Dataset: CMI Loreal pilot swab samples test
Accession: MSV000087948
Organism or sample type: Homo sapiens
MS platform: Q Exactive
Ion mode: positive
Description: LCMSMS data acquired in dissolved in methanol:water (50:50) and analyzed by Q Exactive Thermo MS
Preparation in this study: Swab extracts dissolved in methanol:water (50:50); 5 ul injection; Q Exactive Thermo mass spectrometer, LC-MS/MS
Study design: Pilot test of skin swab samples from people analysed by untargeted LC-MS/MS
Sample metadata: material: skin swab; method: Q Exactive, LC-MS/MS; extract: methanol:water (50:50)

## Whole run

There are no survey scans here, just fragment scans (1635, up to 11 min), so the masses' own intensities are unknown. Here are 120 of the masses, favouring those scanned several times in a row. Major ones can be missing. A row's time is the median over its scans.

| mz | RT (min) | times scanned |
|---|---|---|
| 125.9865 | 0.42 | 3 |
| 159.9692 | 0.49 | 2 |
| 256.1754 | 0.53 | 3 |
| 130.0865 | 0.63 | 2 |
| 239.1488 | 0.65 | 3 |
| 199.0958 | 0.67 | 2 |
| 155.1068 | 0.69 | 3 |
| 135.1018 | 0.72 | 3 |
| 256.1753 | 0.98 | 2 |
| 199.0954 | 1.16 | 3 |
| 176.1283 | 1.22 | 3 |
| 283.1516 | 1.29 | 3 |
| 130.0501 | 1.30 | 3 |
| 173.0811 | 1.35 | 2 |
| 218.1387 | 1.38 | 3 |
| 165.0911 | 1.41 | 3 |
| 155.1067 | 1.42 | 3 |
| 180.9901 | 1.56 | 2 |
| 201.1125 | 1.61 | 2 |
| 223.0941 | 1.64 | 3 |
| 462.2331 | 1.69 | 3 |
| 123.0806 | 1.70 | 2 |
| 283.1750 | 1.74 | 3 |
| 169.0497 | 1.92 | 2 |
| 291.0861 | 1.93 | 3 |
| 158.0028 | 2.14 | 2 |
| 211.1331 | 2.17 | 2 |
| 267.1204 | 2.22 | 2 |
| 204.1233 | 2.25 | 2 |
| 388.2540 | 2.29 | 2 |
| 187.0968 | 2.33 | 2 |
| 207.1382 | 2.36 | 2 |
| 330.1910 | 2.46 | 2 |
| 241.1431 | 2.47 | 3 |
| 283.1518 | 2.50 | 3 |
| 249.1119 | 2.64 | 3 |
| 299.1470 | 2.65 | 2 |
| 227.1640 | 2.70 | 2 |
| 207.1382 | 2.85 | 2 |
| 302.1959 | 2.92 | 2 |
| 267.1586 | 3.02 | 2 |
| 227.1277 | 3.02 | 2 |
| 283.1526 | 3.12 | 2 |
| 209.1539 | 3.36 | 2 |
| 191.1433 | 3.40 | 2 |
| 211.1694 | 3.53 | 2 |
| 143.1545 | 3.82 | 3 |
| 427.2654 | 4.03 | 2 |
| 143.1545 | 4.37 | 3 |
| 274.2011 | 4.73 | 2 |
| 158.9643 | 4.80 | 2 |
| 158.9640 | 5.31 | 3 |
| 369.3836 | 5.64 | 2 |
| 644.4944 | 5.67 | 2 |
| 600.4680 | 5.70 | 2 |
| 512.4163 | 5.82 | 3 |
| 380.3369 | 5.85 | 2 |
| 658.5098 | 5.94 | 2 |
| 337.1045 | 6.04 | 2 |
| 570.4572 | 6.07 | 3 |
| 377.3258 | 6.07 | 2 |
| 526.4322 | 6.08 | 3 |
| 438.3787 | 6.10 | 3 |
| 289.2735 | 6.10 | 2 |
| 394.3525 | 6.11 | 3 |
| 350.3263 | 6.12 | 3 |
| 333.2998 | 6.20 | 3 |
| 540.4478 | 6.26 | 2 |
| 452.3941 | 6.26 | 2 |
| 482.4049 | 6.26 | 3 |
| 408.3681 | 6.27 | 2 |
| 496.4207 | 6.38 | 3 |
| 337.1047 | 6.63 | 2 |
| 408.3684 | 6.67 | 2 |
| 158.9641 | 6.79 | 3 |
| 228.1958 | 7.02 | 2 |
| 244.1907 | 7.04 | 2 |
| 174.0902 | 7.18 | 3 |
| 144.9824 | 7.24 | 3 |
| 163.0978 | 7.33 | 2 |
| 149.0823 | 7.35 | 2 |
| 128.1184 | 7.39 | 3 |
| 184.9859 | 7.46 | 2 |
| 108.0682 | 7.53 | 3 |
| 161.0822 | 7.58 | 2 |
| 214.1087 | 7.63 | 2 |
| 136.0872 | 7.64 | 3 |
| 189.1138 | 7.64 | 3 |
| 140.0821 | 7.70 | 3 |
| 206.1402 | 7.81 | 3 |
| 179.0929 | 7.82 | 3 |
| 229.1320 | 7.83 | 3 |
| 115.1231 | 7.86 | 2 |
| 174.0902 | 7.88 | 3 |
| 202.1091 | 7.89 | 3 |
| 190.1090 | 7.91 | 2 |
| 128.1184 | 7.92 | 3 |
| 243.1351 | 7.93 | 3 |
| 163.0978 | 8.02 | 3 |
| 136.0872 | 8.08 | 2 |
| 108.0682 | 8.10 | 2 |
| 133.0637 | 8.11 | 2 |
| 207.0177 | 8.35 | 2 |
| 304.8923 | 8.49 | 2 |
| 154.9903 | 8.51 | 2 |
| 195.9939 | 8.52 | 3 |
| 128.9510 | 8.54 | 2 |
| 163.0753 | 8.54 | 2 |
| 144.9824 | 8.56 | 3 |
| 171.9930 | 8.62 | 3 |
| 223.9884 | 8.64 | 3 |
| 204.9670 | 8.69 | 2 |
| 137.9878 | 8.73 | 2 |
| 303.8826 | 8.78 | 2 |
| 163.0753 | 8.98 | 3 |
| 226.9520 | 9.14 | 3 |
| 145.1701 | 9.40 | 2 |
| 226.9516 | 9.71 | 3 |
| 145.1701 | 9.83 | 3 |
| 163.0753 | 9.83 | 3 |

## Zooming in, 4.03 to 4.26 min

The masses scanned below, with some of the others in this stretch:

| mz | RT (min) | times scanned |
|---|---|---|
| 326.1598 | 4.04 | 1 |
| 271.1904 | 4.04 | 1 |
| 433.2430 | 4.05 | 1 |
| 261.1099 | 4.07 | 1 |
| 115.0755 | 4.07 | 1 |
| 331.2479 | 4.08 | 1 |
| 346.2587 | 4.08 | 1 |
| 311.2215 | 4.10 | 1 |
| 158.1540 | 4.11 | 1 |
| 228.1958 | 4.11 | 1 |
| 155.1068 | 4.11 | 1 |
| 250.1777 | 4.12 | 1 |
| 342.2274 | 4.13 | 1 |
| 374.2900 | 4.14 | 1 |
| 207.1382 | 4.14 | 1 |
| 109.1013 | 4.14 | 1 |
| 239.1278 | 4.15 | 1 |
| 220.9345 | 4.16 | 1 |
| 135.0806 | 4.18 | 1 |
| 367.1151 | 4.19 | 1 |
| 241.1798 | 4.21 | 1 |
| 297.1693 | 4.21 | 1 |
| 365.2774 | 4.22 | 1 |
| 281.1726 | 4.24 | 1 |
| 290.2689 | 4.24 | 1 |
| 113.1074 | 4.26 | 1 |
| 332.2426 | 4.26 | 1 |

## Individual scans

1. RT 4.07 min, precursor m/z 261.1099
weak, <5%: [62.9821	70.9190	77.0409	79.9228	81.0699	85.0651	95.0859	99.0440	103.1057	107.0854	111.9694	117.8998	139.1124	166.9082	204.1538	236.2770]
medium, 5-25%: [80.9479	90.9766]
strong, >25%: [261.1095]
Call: The ion is C13H18NaO4+. Another ion of the same compound would help confirm this.

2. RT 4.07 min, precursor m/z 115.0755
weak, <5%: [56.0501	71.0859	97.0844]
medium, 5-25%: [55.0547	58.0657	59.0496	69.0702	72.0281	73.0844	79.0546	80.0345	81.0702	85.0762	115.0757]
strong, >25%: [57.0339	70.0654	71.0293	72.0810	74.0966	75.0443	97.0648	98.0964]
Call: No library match. No formula scored well. Neutral losses: H2O to 97.0648, CH2O2 to 69.0702, C2H4O2 to 55.0547. Low-mass fragments fit 97.0648 C6H9O+, 85.0762 C4H9N2+, 81.0702 C6H9+, 75.0443 C3H7O2+, 70.0654 C4H8N+, 69.0702 C5H9+, 59.0496 C3H7O+, 58.0657 C3H8N+, 57.0339 C3H5O+, 55.0547 C4H7+. Often a marker: 70.0654 (proline immonium); isomers are possible.

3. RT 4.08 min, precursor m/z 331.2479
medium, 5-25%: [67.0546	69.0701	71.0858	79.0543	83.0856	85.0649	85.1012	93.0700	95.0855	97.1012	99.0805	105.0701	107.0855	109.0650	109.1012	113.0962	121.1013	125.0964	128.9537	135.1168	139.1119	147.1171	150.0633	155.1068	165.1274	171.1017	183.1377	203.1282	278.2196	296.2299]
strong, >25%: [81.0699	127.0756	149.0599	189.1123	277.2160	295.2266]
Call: Likely formula C18H34O5 ([M+H]+, ion C18H35O5+). Estimated probability 0.94.
Fragment ions:
  67.0546 = C5H7+
  69.0701 = C5H9+
  71.0858 = C5H11+
  79.0543 = C6H7+
  81.0699 = C6H9+
  83.0856 = C6H11+
  85.0649 = C5H9O+
  85.1012 = C6H13+
  93.0700 = C7H9+
  95.0855 = C7H11+
  97.1012 = C7H13+
  99.0805 = C6H11O+
  105.0701 = C8H9+
  107.0855 = C8H11+
  109.0650 = C7H9O+
  109.1012 = C8H13+
  113.0962 = C7H13O+
  121.1013 = C9H13+
  125.0964 = C8H13O+
  127.0756 = C7H11O2+
  135.1168 = C10H15+
  139.1119 = C9H15O+
  147.1171 = C11H15+
  149.0599 = C9H9O2+
  155.1068 = C9H15O2+
  165.1274 = C11H17O+
  171.1017 = C9H15O3+
  183.1377 = C11H19O2+
  189.1123 = C9H17O4+
  203.1282 = C10H19O4+
  277.2160 = C18H29O2+
  295.2266 = C18H31O3+

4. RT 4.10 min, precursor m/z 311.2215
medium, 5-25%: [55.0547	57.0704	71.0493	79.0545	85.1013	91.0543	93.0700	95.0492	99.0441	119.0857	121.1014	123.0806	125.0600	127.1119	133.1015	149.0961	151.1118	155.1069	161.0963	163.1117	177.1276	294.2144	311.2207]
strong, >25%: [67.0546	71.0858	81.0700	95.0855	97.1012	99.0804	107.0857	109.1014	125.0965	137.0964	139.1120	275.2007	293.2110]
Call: Level 3: related to FA 18:2;O, with +O -H2 (+13.9793 Da). That gives C18H30O4 ([M+H]+). Treat the relationship as a lead only.
Fragment ions:
  55.0547 = C4H7+
  57.0704 = C4H9+
  67.0546 = C5H7+
  71.0493 = C4H7O+
  71.0858 = C5H11+
  79.0545 = C6H7+
  81.0700 = C6H9+
  85.1013 = C6H13+
  91.0543 = C7H7+
  93.0700 = C7H9+
  95.0492 = C6H7O+
  95.0855 = C7H11+
  97.1012 = C7H13+
  99.0441 = C5H7O2+
  99.0804 = C6H11O+
  107.0857 = C8H11+
  109.1014 = C8H13+
  119.0857 = C9H11+
  121.1014 = C9H13+
  123.0806 = C8H11O+
  125.0600 = C7H9O2+
  125.0965 = C8H13O+
  133.1015 = C10H13+
  137.0964 = C9H13O+
  139.1120 = C9H15O+
  149.0961 = C10H13O+
  151.1118 = C10H15O+
  161.0963 = C11H13O+
  163.1117 = C11H15O+
  177.1276 = C12H17O+
  275.2007 = C18H27O2+
  293.2110 = C18H29O3+
  311.2207 = C18H31O4+ precursor

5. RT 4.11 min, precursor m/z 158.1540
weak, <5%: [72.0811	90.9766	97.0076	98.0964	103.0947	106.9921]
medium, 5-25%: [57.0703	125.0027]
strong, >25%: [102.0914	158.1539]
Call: The ion is C9H20NO+. Estimated probability 1.00.
Fragment ions:
  57.0703 = C4H9+
  72.0811 = C4H10N+
  98.0964 = C6H12N+
  102.0914 = C5H12NO+
  158.1539 = C9H20NO+ precursor

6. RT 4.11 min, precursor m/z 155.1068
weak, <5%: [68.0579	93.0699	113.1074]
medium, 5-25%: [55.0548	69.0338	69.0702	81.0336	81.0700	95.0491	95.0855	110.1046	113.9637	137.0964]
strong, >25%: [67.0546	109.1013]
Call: The ion is C9H15O2+. Estimated probability 1.00.
Fragment ions:
  55.0548 = C4H7+
  67.0546 = C5H7+
  69.0338 = C4H5O+
  69.0702 = C5H9+
  81.0336 = C5H5O+
  81.0700 = C6H9+
  93.0699 = C7H9+
  95.0491 = C6H7O+
  95.0855 = C7H11+
  109.1013 = C8H13+
  137.0964 = C9H13O+

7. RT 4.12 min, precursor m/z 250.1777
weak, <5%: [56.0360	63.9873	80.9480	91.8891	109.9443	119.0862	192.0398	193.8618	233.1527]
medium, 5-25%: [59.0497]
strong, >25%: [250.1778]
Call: The ion is C13H25NNaO2+. Another ion of the same compound would help confirm this.

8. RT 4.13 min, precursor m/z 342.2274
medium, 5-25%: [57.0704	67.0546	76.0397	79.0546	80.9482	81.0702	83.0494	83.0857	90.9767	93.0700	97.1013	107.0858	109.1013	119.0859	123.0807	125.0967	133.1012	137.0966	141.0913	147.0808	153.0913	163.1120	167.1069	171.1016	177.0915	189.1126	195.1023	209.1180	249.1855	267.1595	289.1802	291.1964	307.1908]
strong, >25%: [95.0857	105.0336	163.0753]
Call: Ion formula probably C18H32NO5+. Estimated probability 0.88.
Fragment ions:
  57.0704 = C4H9+
  67.0546 = C5H7+
  76.0397 = C2H6NO2+
  79.0546 = C6H7+
  81.0702 = C6H9+
  83.0494 = C5H7O+
  83.0857 = C6H11+
  93.0700 = C7H9+
  95.0857 = C7H11+
  97.1013 = C7H13+
  105.0336 = C7H5O+
  107.0858 = C8H11+
  109.1013 = C8H13+
  119.0859 = C9H11+
  123.0807 = C8H11O+
  125.0967 = C8H13O+
  133.1012 = C10H13+
  137.0966 = C9H13O+
  141.0913 = C8H13O2+
  147.0808 = C10H11O+
  153.0913 = C9H13O2+
  163.0753 = C10H11O2+
  163.1120 = C11H15O+
  167.1069 = C10H15O2+
  171.1016 = C9H15O3+
  177.0915 = C11H13O2+
  189.1126 = C9H17O4+
  195.1023 = C11H15O3+
  209.1180 = C12H17O3+
  249.1855 = C16H25O2+
  267.1595 = C15H23O4+
  289.1802 = C18H25O3+
  307.1908 = C18H27O4+

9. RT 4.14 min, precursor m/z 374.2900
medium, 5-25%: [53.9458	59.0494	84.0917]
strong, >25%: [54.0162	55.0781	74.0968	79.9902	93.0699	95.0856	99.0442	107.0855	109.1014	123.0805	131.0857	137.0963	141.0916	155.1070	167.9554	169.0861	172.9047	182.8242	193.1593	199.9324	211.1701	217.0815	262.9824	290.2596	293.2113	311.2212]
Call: The ion is C20H40NO5+. Estimated probability 1.00.
Fragment ions:
  59.0494 = C3H7O+
  79.9902 = C4O2+•
  93.0699 = C7H9+
  95.0856 = C7H11+
  99.0442 = C5H7O2+
  107.0855 = C8H11+
  109.1014 = C8H13+
  123.0805 = C8H11O+
  131.0857 = C10H11+
  137.0963 = C9H13O+
  141.0916 = C8H13O2+
  155.1070 = C9H15O2+
  169.0861 = C9H13O3+
  193.1593 = C13H21O+
  211.1701 = C13H23O2+
  293.2113 = C18H29O3+
  311.2212 = C18H31O4+

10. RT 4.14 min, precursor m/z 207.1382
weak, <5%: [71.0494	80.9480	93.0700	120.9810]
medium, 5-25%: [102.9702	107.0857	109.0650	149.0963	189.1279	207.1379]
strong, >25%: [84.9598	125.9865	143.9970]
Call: Ion formula probably C13H19O2+. A better scan would help confirm this. Much of the strong signal is not assigned to this ion.

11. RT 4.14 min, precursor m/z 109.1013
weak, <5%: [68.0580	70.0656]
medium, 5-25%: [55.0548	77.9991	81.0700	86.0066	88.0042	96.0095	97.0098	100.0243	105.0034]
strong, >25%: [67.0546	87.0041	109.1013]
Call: The ion is C8H13+. A better scan would help confirm this.

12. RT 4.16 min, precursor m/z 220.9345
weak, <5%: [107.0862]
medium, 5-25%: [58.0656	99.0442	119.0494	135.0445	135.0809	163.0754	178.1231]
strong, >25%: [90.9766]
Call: Reads as inorganic or metal-containing ion. Estimated probability 0.80.

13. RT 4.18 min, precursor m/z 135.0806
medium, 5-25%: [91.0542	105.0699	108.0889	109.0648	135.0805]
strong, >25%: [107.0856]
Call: Likely formula C9H10O ([M+H]+, ion C9H11O+). Estimated probability 0.88. Likely class: Benzene and substituted derivatives.
Chance of each structure for C9H10O [M+H]+:
  3,4-Dimethylbenzaldehyde, Cc1ccc(C=O)cc1C (0.15)
  2,4-Dimethylbenzaldehyde, Cc1ccc(C=O)c(C)c1 (0.07)
  3,5-Dimethylbenzaldehyde, Cc1cc(C)cc(C=O)c1 (0.04)
  something else (0.74)
Fragment ions:
  91.0542 = C7H7+
  105.0699 = C8H9+
  107.0856 = C8H11+
  109.0648 = C7H9O+
  135.0805 = C9H11O+ precursor

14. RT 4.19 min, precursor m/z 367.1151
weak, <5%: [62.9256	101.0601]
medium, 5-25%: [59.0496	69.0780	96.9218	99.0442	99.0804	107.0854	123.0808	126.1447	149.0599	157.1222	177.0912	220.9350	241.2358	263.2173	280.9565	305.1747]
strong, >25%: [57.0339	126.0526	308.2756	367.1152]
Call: Ion formula probably C19H20NaO6+.

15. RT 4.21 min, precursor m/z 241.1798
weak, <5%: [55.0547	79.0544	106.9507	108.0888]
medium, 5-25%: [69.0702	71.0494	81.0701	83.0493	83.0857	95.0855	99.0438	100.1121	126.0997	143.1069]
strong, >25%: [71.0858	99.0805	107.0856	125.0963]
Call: Likely formula C14H24O3 ([M+H]+, ion C14H25O3+). Estimated probability 0.79.
Fragment ions:
  55.0547 = C4H7+
  69.0702 = C5H9+
  71.0494 = C4H7O+
  71.0858 = C5H11+
  79.0544 = C6H7+
  81.0701 = C6H9+
  83.0493 = C5H7O+
  83.0857 = C6H11+
  95.0855 = C7H11+
  99.0438 = C5H7O2+
  99.0805 = C6H11O+
  107.0856 = C8H11+
  125.0963 = C8H13O+
  143.1069 = C8H15O2+

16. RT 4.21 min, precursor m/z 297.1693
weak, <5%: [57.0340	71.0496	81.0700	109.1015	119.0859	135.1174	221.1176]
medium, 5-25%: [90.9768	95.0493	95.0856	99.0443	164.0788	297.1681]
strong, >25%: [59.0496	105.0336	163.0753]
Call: Likely formula C16H24O5 ([M+H]+, ion C16H25O5+). Estimated probability 0.91. Likely class: Benzene and substituted derivatives.
Chance of each structure for C16H24O5 [M+H]+:
  CC(CO)OCC(C)OCC(C)OC(=O)c1ccccc1 (0.19)
  2-[2-(2-hydroxypropoxy)propoxy]propyl benzoate, CC(O)COC(C)COC(C)COC(=O)c1ccccc1 (0.05)
  something else (0.76)
Fragment ions:
  57.0340 = C3H5O+
  59.0496 = C3H7O+
  71.0496 = C4H7O+
  81.0700 = C6H9+
  95.0493 = C6H7O+
  95.0856 = C7H11+
  99.0443 = C5H7O2+
  105.0336 = C7H5O+
  109.1015 = C8H13+
  119.0859 = C9H11+
  135.1174 = C10H15+
  163.0753 = C10H11O2+
  221.1176 = C13H17O3+
  297.1681 = C16H25O5+ precursor

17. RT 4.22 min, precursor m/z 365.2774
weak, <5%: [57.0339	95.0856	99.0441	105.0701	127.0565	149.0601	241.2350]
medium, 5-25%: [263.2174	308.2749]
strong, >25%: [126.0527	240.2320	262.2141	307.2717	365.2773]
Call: [M+Na]+ of C19H38N2O3: Lauramidopropyl betaine, CCCCCCCCCCCC(=O)NCCC[N+](C)(C)CC(=O)[O-], or an isomer much like it. Estimated probability 0.91. Likely class: Carboxylic acids and derivatives.
Fragment ions:
  57.0339 = C3H5O+
  95.0856 = C7H11+
  99.0441 = C5H7O2+
  105.0701 = C8H9+
  126.0527 = C4H9NNaO2+
  149.0601 = C9H9O2+
  240.2320 = C15H30NO+
  262.2141 = C15H29NNaO+
  307.2717 = C17H36N2NaO+
  365.2773 = C19H38N2NaO3+ precursor

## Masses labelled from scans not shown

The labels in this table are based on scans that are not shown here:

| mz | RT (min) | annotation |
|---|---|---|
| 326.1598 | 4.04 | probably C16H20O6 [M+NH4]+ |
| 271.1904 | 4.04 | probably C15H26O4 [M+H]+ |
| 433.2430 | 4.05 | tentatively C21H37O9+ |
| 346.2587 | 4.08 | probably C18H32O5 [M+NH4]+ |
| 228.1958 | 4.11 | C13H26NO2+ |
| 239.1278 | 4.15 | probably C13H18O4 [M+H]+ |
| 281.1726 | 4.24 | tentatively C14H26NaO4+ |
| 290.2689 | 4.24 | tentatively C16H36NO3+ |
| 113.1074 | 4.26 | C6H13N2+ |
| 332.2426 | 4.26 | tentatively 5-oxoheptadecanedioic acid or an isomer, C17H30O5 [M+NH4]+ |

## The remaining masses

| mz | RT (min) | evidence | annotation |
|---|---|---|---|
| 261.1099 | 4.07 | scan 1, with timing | probably [M+Na]+ of the molecule that gives 239.1278 (C13H18O4) |
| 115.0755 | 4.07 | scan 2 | unknown |
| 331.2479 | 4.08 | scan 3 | probably C18H34O5 [M+H]+ |
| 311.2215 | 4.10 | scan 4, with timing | probably [M+H-H2O]+ of the molecule that gives 346.2587 (C18H32O5) |
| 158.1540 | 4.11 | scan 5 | C9H20NO+ |
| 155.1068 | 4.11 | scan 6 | C9H15O2+ |
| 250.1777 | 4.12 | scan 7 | probably C13H25NNaO2+ |
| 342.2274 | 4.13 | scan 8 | tentatively C18H32NO5+ |
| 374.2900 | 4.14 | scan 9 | C20H40NO5+ |
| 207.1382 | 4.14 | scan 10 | tentatively C13H19O2+ (the spectrum may be mixed) |
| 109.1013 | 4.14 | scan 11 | probably C8H13+ |
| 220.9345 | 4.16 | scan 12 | probably an inorganic or metal-containing ion |
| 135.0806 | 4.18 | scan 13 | probably C9H10O [M+H]+ |
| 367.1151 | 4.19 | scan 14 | tentatively C19H20NaO6+ |
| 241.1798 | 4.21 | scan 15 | probably C14H24O3 [M+H]+ |
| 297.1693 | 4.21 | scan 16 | probably C16H24O5 [M+H]+ |
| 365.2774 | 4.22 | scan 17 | Lauramidopropyl betaine or an isomer, C19H38N2O3 [M+Na]+, usually a lab contaminant |

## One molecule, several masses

- At 4.08 min, 2 masses probably come from one molecule, C18H32O5: 346.2587 [M+NH4]+ and 311.2215 [M+H-H2O]+.
- At 4.15 min, 2 masses probably come from one molecule, C13H18O4: 239.1278 [M+H]+ and 261.1099 [M+Na]+.